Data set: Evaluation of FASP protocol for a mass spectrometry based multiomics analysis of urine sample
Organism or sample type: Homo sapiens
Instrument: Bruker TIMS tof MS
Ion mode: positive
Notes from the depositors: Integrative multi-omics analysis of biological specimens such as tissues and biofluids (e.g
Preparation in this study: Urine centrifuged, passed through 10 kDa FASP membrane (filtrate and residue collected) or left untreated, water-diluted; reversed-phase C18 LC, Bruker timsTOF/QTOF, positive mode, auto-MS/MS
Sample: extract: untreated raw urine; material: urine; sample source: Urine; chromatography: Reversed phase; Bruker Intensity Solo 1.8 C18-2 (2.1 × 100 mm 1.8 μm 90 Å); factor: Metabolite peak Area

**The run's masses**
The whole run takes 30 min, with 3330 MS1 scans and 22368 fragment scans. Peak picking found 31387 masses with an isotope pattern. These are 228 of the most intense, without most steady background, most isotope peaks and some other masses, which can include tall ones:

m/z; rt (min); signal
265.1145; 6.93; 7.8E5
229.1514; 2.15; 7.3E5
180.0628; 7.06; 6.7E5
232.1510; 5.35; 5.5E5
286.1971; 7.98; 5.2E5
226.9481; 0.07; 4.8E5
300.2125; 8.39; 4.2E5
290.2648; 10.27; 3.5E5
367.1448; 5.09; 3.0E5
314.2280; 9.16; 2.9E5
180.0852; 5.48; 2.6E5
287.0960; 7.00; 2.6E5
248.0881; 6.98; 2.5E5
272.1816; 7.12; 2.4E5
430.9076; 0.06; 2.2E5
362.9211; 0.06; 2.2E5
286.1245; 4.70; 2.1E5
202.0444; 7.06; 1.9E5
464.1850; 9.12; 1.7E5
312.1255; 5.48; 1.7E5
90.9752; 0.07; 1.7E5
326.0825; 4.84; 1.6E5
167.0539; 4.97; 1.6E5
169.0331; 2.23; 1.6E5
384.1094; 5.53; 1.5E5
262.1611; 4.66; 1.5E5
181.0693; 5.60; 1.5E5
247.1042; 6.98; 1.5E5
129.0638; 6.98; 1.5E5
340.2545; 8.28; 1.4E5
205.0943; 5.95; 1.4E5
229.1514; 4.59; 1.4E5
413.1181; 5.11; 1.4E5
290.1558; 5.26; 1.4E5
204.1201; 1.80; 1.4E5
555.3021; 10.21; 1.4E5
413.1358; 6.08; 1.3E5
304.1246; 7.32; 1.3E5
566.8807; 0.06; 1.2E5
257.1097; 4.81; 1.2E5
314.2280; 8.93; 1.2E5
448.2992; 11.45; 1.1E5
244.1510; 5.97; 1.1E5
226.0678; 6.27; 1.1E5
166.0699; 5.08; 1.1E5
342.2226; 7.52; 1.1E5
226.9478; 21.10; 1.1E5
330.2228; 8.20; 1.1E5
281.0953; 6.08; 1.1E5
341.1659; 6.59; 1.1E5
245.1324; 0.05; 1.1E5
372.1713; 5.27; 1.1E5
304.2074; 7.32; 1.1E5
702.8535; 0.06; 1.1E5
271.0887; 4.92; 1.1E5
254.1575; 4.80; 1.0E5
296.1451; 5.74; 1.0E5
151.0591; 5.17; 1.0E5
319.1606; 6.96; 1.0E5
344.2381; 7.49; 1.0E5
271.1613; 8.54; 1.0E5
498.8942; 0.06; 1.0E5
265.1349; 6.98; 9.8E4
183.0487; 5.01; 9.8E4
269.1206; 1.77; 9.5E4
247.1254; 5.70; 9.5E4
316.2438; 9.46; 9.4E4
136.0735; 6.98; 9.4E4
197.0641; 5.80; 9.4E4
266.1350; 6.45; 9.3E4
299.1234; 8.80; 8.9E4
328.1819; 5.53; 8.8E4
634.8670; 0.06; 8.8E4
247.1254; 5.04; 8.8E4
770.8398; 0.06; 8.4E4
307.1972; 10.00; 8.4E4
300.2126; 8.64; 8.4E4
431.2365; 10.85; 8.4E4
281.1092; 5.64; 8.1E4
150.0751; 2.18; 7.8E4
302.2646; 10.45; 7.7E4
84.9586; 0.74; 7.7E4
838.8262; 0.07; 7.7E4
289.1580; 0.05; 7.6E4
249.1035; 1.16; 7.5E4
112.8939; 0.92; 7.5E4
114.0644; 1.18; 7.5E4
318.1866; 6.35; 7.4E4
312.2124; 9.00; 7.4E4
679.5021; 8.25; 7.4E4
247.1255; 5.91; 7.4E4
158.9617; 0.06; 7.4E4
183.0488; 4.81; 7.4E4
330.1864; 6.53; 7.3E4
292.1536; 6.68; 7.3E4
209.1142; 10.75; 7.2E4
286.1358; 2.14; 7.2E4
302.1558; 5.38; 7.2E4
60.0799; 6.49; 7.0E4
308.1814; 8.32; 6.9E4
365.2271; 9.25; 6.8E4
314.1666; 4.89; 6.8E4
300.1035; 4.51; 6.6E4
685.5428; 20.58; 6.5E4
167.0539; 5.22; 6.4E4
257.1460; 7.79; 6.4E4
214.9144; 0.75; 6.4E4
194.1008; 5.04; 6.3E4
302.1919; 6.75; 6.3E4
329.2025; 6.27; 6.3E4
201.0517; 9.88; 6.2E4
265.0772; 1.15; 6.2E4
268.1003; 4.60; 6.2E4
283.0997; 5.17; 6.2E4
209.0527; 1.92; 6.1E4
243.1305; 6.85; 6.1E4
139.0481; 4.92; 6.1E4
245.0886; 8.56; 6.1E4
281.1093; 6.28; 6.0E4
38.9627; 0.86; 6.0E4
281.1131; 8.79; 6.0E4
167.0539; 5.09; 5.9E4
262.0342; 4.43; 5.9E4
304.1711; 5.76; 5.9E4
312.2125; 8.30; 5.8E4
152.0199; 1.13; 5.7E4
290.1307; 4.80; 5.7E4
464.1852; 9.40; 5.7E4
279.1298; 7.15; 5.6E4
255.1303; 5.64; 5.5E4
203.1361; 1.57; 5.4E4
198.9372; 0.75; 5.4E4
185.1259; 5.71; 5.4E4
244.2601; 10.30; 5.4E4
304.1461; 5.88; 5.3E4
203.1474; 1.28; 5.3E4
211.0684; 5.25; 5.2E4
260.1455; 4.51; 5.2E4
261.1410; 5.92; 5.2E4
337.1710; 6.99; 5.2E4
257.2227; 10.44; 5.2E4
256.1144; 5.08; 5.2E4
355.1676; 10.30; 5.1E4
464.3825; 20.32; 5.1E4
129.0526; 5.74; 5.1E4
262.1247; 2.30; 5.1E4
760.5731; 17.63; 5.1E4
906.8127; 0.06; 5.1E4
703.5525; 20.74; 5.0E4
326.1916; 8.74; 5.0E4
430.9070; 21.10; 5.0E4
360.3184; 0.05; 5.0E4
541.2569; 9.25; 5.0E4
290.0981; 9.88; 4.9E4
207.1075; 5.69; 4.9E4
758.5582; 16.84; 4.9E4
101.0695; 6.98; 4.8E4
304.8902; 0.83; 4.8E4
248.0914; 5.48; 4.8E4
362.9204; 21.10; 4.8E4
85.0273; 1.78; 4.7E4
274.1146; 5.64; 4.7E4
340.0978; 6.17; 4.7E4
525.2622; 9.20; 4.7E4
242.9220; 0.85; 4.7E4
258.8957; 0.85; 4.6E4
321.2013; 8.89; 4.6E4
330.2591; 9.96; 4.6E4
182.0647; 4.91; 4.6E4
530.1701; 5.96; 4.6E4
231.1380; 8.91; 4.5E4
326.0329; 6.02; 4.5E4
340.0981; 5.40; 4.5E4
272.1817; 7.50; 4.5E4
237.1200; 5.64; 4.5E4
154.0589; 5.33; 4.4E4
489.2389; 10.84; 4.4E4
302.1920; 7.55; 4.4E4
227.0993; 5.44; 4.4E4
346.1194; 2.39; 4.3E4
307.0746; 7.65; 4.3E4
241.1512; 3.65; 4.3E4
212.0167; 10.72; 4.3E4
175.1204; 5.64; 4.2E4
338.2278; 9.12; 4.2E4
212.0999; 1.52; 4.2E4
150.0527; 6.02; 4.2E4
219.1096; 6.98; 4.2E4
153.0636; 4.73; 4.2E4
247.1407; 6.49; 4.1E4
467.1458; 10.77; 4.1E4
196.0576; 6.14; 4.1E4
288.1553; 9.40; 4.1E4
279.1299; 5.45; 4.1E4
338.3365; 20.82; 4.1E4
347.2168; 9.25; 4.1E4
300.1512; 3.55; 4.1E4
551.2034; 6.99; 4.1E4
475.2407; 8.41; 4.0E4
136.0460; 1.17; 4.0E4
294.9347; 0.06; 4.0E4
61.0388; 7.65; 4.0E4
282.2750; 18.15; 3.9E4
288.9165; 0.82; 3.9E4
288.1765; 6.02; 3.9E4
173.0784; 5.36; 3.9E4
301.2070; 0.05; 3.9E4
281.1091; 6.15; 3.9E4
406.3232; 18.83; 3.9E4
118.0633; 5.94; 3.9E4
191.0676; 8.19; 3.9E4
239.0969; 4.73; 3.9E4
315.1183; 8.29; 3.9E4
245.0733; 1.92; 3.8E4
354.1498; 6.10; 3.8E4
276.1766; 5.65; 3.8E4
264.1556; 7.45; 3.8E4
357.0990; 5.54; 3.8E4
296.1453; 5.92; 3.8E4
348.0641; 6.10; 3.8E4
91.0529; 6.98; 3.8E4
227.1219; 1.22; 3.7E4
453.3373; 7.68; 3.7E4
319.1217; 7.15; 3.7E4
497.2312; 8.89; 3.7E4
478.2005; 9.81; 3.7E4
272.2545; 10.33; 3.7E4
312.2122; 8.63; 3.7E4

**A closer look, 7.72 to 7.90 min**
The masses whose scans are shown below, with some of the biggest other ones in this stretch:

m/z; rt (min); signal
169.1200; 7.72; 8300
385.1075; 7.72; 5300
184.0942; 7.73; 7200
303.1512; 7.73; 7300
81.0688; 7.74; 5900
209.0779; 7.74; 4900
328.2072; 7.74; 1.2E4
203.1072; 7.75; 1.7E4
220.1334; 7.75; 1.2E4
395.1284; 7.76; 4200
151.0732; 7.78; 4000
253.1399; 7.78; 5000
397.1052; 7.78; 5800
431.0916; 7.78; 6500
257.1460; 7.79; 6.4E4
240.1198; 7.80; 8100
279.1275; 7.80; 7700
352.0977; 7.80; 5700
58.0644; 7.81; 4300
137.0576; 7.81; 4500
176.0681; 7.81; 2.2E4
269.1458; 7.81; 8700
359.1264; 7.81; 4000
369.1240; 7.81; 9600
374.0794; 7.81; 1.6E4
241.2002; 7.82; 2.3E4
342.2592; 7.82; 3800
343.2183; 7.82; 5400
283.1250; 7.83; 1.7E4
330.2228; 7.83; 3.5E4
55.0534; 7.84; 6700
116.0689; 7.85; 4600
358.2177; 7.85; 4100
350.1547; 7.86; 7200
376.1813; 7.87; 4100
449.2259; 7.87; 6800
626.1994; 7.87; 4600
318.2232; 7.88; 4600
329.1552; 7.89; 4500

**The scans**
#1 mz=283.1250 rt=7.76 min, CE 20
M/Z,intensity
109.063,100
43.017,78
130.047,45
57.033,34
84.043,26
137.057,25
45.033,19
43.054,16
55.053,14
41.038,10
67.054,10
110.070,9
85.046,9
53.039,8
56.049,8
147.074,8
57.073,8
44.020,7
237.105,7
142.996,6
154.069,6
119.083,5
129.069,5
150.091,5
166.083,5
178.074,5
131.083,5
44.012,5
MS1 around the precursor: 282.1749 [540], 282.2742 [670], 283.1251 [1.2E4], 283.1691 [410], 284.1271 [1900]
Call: Best ion formula, uncertain: C13H19N2O5+.
Fragment ions:
- 41.038: C3H5+
- 43.017: C2H3O+
- 43.054: C3H7+
- 44.012: CH2NO+
- 45.033: C2H5O+
- 53.039: C4H5+
- 55.053: C4H7+
- 56.049: C3H6N+
- 57.033: C3H5O+
- 67.054: C5H7+
- 84.043: C4H6NO+
- 109.063: C7H9O+
- 119.083: C9H11+
- 129.069: C10H9+
- 131.083: C5H11N2O2+
- 137.057: C8H9O2+
- 142.996: C5H3O5+
- 147.074: C5H11N2O3+
- 150.091: C9H12NO+
- 154.069: C4H12NO5+

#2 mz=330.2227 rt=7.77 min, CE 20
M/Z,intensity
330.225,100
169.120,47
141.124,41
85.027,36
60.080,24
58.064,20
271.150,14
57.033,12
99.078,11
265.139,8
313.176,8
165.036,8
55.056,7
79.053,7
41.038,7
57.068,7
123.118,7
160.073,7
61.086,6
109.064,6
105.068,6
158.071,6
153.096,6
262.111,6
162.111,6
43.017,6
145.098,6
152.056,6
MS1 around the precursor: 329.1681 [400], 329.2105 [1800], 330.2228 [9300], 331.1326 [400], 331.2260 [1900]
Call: Tentatively the lipid CAR 10:1;O (C17H31NO5, [M+H]+). This scan alone may not settle the call.
Fragment ions:
- 41.038: C3H5+
- 43.017: C2H3O+
- 57.033: C3H5O+
- 58.064: C3H8N+
- 60.080: C3H10N+
- 79.053: C6H7+
- 85.027: C4H5O2+
- 105.068: C8H9+
- 109.064: C7H9O+
- 152.056: C4H10NO5+
- 162.111: C7H16NO3+
- 169.120: C10H17O2+
- 271.150: C14H23O5+ loss of C3H9N
- 330.225: precursor

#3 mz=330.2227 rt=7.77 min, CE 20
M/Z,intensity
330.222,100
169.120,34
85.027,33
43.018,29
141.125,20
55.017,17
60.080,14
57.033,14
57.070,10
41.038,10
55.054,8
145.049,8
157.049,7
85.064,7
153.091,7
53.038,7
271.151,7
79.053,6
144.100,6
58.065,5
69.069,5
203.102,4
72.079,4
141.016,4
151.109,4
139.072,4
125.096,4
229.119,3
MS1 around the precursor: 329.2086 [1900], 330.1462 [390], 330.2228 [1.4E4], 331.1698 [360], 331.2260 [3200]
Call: Tentatively the lipid CAR 10:1;O (C17H31NO5, [M+H]+).
Fragment ions:
- 41.038: C3H5+
- 43.018: C2H3O+
- 53.038: C4H5+
- 55.017: C3H3O+
- 55.054: C4H7+
- 57.033: C3H5O+
- 57.070: C4H9+
- 58.065: C3H8N+
- 60.080: C3H10N+
- 69.069: C5H9+
- 72.079: C4H10N+
- 79.053: C6H7+
- 85.027: C4H5O2+
- 85.064: C5H9O+
- 125.096: C8H13O+
- 141.016: C6H5O4+
- 141.125: C9H17O+
- 144.100: C7H14NO2+
- 145.049: C6H9O4+
- 151.109: C10H15O+
- 153.091: C9H13O2+
- 157.049: C7H9O4+
- 169.120: C10H17O2+
- 271.151: C14H23O5+ loss of C3H9N

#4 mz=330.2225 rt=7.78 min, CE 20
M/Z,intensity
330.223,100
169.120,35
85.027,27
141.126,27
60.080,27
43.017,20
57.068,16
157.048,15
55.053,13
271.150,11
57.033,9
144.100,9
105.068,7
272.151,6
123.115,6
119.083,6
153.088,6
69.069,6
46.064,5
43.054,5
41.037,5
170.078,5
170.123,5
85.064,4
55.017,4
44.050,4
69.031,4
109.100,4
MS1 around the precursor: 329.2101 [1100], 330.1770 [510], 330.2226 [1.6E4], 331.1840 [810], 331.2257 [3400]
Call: Tentatively the lipid CAR 10:1;O (C17H31NO5, [M+H]+).
Fragment ions:
- 41.037: C3H5+
- 43.017: C2H3O+
- 43.054: C3H7+
- 44.050: C2H6N+
- 46.064: C2H8N+
- 55.017: C3H3O+
- 55.053: C4H7+
- 57.033: C3H5O+
- 57.068: C4H9+
- 60.080: C3H10N+
- 69.069: C5H9+
- 85.027: C4H5O2+
- 85.064: C5H9O+
- 105.068: C8H9+
- 109.100: C8H13+
- 119.083: C9H11+
- 123.115: C9H15+
- 141.126: C9H17O+
- 144.100: C7H14NO2+
- 157.048: C7H9O4+
- 169.120: C10H17O2+
- 271.150: C14H23O5+ loss of C3H9N
- 330.223: precursor

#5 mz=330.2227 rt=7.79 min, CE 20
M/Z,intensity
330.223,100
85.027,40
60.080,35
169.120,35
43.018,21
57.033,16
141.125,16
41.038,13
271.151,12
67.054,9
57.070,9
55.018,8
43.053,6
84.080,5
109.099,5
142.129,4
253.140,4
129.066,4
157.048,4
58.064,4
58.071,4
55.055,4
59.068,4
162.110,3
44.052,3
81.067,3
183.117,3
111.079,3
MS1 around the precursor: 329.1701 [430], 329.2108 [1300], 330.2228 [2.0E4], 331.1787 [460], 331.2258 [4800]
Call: Tentatively the lipid CAR 10:1;O (C17H31NO5, [M+H]+).
Fragment ions:
- 41.038: C3H5+
- 43.018: C2H3O+
- 43.053: C3H7+
- 55.018: C3H3O+
- 55.055: C4H7+
- 57.033: C3H5O+
- 57.070: C4H9+
- 58.064: C3H8N+
- 60.080: C3H10N+
- 67.054: C5H7+
- 84.080: C5H10N+
- 85.027: C4H5O2+
- 109.099: C8H13+
- 111.079: C7H11O+
- 157.048: C7H9O4+
- 162.110: C7H16NO3+
- 169.120: C10H17O2+
- 183.117: C14H15+
- 253.140: C14H21O4+
- 271.151: C14H23O5+ loss of C3H9N
- 330.223: precursor

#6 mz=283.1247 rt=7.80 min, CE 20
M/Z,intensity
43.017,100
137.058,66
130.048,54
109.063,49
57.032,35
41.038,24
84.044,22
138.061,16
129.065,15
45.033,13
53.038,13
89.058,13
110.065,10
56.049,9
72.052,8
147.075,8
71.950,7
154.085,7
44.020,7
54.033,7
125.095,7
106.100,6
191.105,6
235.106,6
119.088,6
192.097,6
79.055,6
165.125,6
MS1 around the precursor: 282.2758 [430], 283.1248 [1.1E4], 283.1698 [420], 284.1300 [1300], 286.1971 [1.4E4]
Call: Small ions: 89.058 C4H9O2+, 79.055 C6H7+, 57.032 C3H5O+, 56.049 C3H6N+, 54.033 C3H4N+, 45.033 C2H5O+, 43.017 C2H3O+, 41.038 C3H5+. Ranked ion formulas (unconfirmed): C13H19N2O5+ 0.32.

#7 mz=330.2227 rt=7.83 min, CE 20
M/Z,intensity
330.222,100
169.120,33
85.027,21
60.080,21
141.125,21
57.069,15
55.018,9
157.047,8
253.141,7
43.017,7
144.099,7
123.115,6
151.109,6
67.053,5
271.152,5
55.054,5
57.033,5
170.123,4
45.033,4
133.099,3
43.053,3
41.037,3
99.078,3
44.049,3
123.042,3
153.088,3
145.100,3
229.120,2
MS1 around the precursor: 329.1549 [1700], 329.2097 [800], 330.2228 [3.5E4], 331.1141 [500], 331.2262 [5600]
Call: Tentatively the lipid CAR 10:1;O (C17H31NO5, [M+H]+).
Fragment ions:
- 41.037: C3H5+
- 43.017: C2H3O+
- 43.053: C3H7+
- 44.049: C2H6N+
- 45.033: C2H5O+
- 55.018: C3H3O+
- 55.054: C4H7+
- 57.033: C3H5O+
- 57.069: C4H9+
- 60.080: C3H10N+
- 67.053: C5H7+
- 85.027: C4H5O2+
- 99.078: C6H11O+
- 123.042: C7H7O2+
- 123.115: C9H15+
- 133.099: C10H13+
- 141.125: C9H17O+
- 153.088: C9H13O2+
- 169.120: C10H17O2+
- 253.141: C14H21O4+
- 271.152: C14H23O5+ loss of C3H9N
- 330.222: precursor

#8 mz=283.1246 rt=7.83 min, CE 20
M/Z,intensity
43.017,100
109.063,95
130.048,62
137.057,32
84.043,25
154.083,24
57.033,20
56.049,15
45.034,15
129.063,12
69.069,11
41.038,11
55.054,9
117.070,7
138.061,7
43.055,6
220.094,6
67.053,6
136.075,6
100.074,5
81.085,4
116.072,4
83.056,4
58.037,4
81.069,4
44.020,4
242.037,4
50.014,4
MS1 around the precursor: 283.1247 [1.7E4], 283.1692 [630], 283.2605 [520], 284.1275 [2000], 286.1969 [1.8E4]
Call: Neutral losses: C5H7NO3 to 154.083. Small ions: 69.069 C5H9+, 57.033 C3H5O+, 56.049 C3H6N+, 55.054 C4H7+, 45.034 C2H5O+, 43.055 C3H7+, 43.017 C2H3O+, 41.038 C3H5+. Ranked ion formulas (unconfirmed): C13H19N2O5+ 0.09.

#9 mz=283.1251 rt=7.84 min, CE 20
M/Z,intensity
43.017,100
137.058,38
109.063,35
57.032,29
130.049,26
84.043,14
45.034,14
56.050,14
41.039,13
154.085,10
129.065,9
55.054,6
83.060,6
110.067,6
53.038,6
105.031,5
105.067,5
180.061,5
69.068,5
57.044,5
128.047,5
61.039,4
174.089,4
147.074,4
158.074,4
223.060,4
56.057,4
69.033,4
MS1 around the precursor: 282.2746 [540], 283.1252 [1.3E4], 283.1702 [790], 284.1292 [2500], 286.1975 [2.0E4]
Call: Small ions: 83.060 C4H7N2+, 57.032 C3H5O+, 56.050 C3H6N+, 55.054 C4H7+, 45.034 C2H5O+, 43.017 C2H3O+, 41.039 C3H5+. Ranked ion formulas (unconfirmed): C13H19N2O5+ 0.09.

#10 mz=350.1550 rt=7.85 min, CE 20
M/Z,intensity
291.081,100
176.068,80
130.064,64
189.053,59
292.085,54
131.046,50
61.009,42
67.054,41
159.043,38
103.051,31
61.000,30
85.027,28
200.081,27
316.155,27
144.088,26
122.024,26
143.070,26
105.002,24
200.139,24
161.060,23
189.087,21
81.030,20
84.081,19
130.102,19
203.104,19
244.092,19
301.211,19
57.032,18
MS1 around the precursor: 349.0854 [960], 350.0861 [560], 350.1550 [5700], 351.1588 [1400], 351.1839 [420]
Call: Best ion formula, uncertain: C18H24NO6+. This scan alone may not settle the call.
Fragment ions:
- 57.032: C3H5O+
- 67.054: C5H7+
- 84.081: C5H10N+
- 85.027: C4H5O2+
- 122.024: C6H4NO2+
- 130.064: C9H8N+
- 143.070: C7H11O3+
- 159.043: C10H7O2+
- 161.060: C10H9O2+
- 189.053: C11H9O3+
- 203.104: C13H15O2+
- 291.081: C15H15O6+ loss of C3H9N

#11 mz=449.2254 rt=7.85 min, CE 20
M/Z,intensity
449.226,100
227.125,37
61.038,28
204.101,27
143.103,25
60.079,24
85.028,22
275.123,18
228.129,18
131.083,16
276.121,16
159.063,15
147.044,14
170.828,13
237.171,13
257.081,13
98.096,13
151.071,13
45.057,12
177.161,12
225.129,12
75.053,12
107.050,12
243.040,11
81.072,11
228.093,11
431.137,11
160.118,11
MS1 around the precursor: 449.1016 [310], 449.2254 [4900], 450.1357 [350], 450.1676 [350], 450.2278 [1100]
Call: Small ions: 98.096 C6H12N+, 75.053 C2H7N2O+, 60.079 C3H10N+.

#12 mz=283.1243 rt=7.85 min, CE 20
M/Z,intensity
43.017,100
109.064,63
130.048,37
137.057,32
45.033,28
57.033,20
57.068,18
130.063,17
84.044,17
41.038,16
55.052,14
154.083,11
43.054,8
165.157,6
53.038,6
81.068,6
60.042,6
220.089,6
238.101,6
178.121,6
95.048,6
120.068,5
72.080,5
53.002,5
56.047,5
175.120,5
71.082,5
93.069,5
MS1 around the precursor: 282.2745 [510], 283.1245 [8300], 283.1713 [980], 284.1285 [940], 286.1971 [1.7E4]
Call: Neutral losses: C5H7NO3 to 154.083. Small ions: 72.080 C4H10N+, 57.068 C4H9+, 57.033 C3H5O+, 55.052 C4H7+, 45.033 C2H5O+, 43.054 C3H7+, 43.017 C2H3O+, 41.038 C3H5+.

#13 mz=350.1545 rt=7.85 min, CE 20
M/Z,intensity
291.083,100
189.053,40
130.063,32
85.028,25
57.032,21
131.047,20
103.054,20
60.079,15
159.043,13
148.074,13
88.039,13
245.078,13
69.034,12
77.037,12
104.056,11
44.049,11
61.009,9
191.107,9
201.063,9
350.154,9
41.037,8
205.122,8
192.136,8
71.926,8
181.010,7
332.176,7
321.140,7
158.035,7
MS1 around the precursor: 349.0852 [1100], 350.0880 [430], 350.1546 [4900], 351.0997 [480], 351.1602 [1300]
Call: Best ion formula, uncertain: C18H24NO6+. This scan alone may not settle the call.
Fragment ions:
- 41.037: C3H5+
- 44.049: C2H6N+
- 57.032: C3H5O+
- 60.079: C3H10N+
- 69.034: C4H5O+
- 77.037: C6H5+
- 85.028: C4H5O2+
- 88.039: C3H6NO2+
- 103.054: C8H7+
- 130.063: C9H8N+
- 131.047: C9H7O+
- 148.074: C9H10NO+
- 159.043: C10H7O2+
- 189.053: C11H9O3+
- 191.107: C12H15O2+
- 192.136: C12H18NO+
- 205.122: C13H17O2+
- 245.078: C14H13O4+
- 291.083: C15H15O6+ loss of C3H9N
- 350.154: precursor

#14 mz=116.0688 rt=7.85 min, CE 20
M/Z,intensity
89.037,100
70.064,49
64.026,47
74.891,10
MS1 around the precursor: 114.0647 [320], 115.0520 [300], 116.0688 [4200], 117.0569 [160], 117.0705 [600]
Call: Best ion formula, uncertain: C5H10NO2+. Much of the strong signal is not assigned to this ion.

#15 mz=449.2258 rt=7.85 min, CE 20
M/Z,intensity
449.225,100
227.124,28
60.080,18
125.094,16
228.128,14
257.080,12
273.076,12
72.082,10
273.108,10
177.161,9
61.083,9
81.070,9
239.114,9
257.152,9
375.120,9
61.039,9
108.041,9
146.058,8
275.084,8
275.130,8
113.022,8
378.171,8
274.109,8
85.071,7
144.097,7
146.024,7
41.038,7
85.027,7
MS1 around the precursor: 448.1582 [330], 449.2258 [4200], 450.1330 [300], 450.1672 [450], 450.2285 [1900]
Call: Small ions: 81.070 C6H9+, 72.082 C4H10N+, 60.080 C3H10N+, 41.038 C3H5+.

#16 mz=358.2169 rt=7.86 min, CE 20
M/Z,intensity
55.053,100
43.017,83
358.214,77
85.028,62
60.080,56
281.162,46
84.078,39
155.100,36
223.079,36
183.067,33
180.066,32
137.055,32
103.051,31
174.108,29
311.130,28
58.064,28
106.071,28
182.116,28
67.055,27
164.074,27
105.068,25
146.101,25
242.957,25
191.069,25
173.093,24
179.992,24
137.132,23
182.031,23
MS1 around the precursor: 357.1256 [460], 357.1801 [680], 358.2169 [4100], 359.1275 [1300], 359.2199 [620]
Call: Small ions: 137.132 C10H17+, 67.055 C5H7+, 60.080 C3H10N+, 58.064 C3H8N+, 55.053 C4H7+, 43.017 C2H3O+.

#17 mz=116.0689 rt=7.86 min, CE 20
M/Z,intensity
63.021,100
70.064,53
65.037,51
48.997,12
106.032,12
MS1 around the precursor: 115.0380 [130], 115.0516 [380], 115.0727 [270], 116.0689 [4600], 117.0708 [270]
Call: Best ion formula, uncertain: C5H10NO2+.
Chance of each structure for C5H9NO2 [M+H]+:
- 42% Proline, O=C(O)C1CCCN1
- 58% none of these
Fragment ions:
- 63.021: C5H3+ loss of 2 H2O + NH3
- 70.064: C4H8N+ loss of CH2O2

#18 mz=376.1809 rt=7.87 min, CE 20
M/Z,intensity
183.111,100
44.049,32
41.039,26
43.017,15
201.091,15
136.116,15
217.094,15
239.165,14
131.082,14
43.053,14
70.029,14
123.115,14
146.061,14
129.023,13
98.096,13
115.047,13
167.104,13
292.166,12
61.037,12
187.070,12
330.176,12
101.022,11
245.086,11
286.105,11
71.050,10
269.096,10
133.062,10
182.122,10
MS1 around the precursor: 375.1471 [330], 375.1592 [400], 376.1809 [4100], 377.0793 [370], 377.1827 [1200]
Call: Best ion formula, uncertain: C19H26N3O5+. This scan alone may not settle the call.
Fragment ions:
- 41.039: C3H5+
- 43.017: C2H3O+
- 43.053: C3H7+
- 44.049: C2H6N+
- 70.029: C3H4NO+
- 71.050: C4H7O+
- 98.096: C6H12N+
- 101.022: C4H5O3+
- 123.115: C9H15+
- 131.082: C5H11N2O2+
- 183.111: C9H15N2O2+
- 187.070: C7H11N2O4+
- 201.091: C13H13O2+
- 217.094: C12H13N2O2+
- 239.165: C14H23O3+
- 286.105: C16H16NO4+ loss of C3H10N2O
- 292.166: C15H22N3O3+ loss of C4H4O2
- 330.176: C18H24N3O3+ loss of CH2O2

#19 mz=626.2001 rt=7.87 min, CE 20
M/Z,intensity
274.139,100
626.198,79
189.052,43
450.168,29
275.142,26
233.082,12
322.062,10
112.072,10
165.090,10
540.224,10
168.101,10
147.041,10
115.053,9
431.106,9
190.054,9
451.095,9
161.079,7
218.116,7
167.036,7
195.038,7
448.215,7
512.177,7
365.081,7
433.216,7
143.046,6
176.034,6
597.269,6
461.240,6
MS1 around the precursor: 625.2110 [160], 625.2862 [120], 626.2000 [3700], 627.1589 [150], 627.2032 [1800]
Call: Best ion formula, uncertain: C28H36NO15+. This scan alone may not settle the call.
Fragment ions:
- 115.053: C9H7+
- 147.041: C9H7O2+
- 161.079: C7H13O4+
- 165.090: C10H13O2+
- 168.101: C9H14NO2+
- 176.034: C9H6NO3+
- 189.052: C11H9O3+
- 218.116: C13H16NO2+
- 365.081: C17H17O9+
- 433.216: C24H33O7+
- 450.168: C22H28NO9+
- 512.177: C23H30NO12+
- 626.198: precursor

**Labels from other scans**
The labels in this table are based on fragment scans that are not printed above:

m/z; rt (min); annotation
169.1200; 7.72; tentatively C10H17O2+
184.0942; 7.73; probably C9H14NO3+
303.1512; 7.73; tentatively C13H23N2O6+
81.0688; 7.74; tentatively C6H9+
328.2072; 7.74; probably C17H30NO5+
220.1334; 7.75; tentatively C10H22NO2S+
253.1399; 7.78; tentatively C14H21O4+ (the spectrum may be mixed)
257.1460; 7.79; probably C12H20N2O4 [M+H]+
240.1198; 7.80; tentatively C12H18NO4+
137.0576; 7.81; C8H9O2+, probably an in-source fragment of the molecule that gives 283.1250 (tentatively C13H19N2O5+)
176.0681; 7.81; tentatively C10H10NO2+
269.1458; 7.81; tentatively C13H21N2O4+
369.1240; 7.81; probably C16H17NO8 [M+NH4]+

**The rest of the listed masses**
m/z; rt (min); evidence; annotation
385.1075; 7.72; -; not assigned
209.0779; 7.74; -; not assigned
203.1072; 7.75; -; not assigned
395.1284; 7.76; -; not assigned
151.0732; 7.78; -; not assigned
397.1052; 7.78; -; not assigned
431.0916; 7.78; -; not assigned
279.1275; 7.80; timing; probably [M+Na]+ of the molecule that gives 257.1460 (C12H20N2O4)
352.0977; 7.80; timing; probably [M+H]+ of the molecule that gives 369.1240 (C16H17NO8)
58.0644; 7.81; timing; probably an in-source fragment of the molecule that gives 330.2228 (tentatively CAR 10:1;O)
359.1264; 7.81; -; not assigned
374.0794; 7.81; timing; probably [M+Na]+ of the molecule that gives 369.1240 (C16H17NO8)
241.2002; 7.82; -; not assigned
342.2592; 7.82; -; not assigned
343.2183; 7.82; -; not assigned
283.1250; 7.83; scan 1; tentatively C13H19N2O5+
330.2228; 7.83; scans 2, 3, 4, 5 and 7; tentatively CAR 10:1;O, C17H31NO5 [M+H]+
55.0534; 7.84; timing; probably an in-source fragment of the molecule that gives 283.1250 (tentatively C13H19N2O5+)
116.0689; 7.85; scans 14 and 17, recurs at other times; tentatively C5H10NO2+ (the spectrum may be mixed) (perhaps background, or a peak's tail)
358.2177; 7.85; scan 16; not assigned
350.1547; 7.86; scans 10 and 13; tentatively C18H24NO6+
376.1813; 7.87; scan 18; tentatively C19H26N3O5+
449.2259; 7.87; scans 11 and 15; not assigned
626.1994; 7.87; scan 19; tentatively C28H36NO15+
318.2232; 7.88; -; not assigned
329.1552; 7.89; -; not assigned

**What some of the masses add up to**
- At 7.79 min, 2 masses probably come from one molecule, C12H20N2O4: 257.1460 [M+H]+ and 279.1275 [M+Na]+.
- At 7.81 min, 3 masses probably come from one molecule, C16H17NO8: 369.1240 [M+NH4]+, 352.0977 [M+H]+ and 374.0794 [M+Na]+.
- At 7.83 min, 2 masses probably come from one molecule, tentatively CAR 10:1;O (C17H31NO5): 330.2228 [M+H]+ and 58.0644 fragment.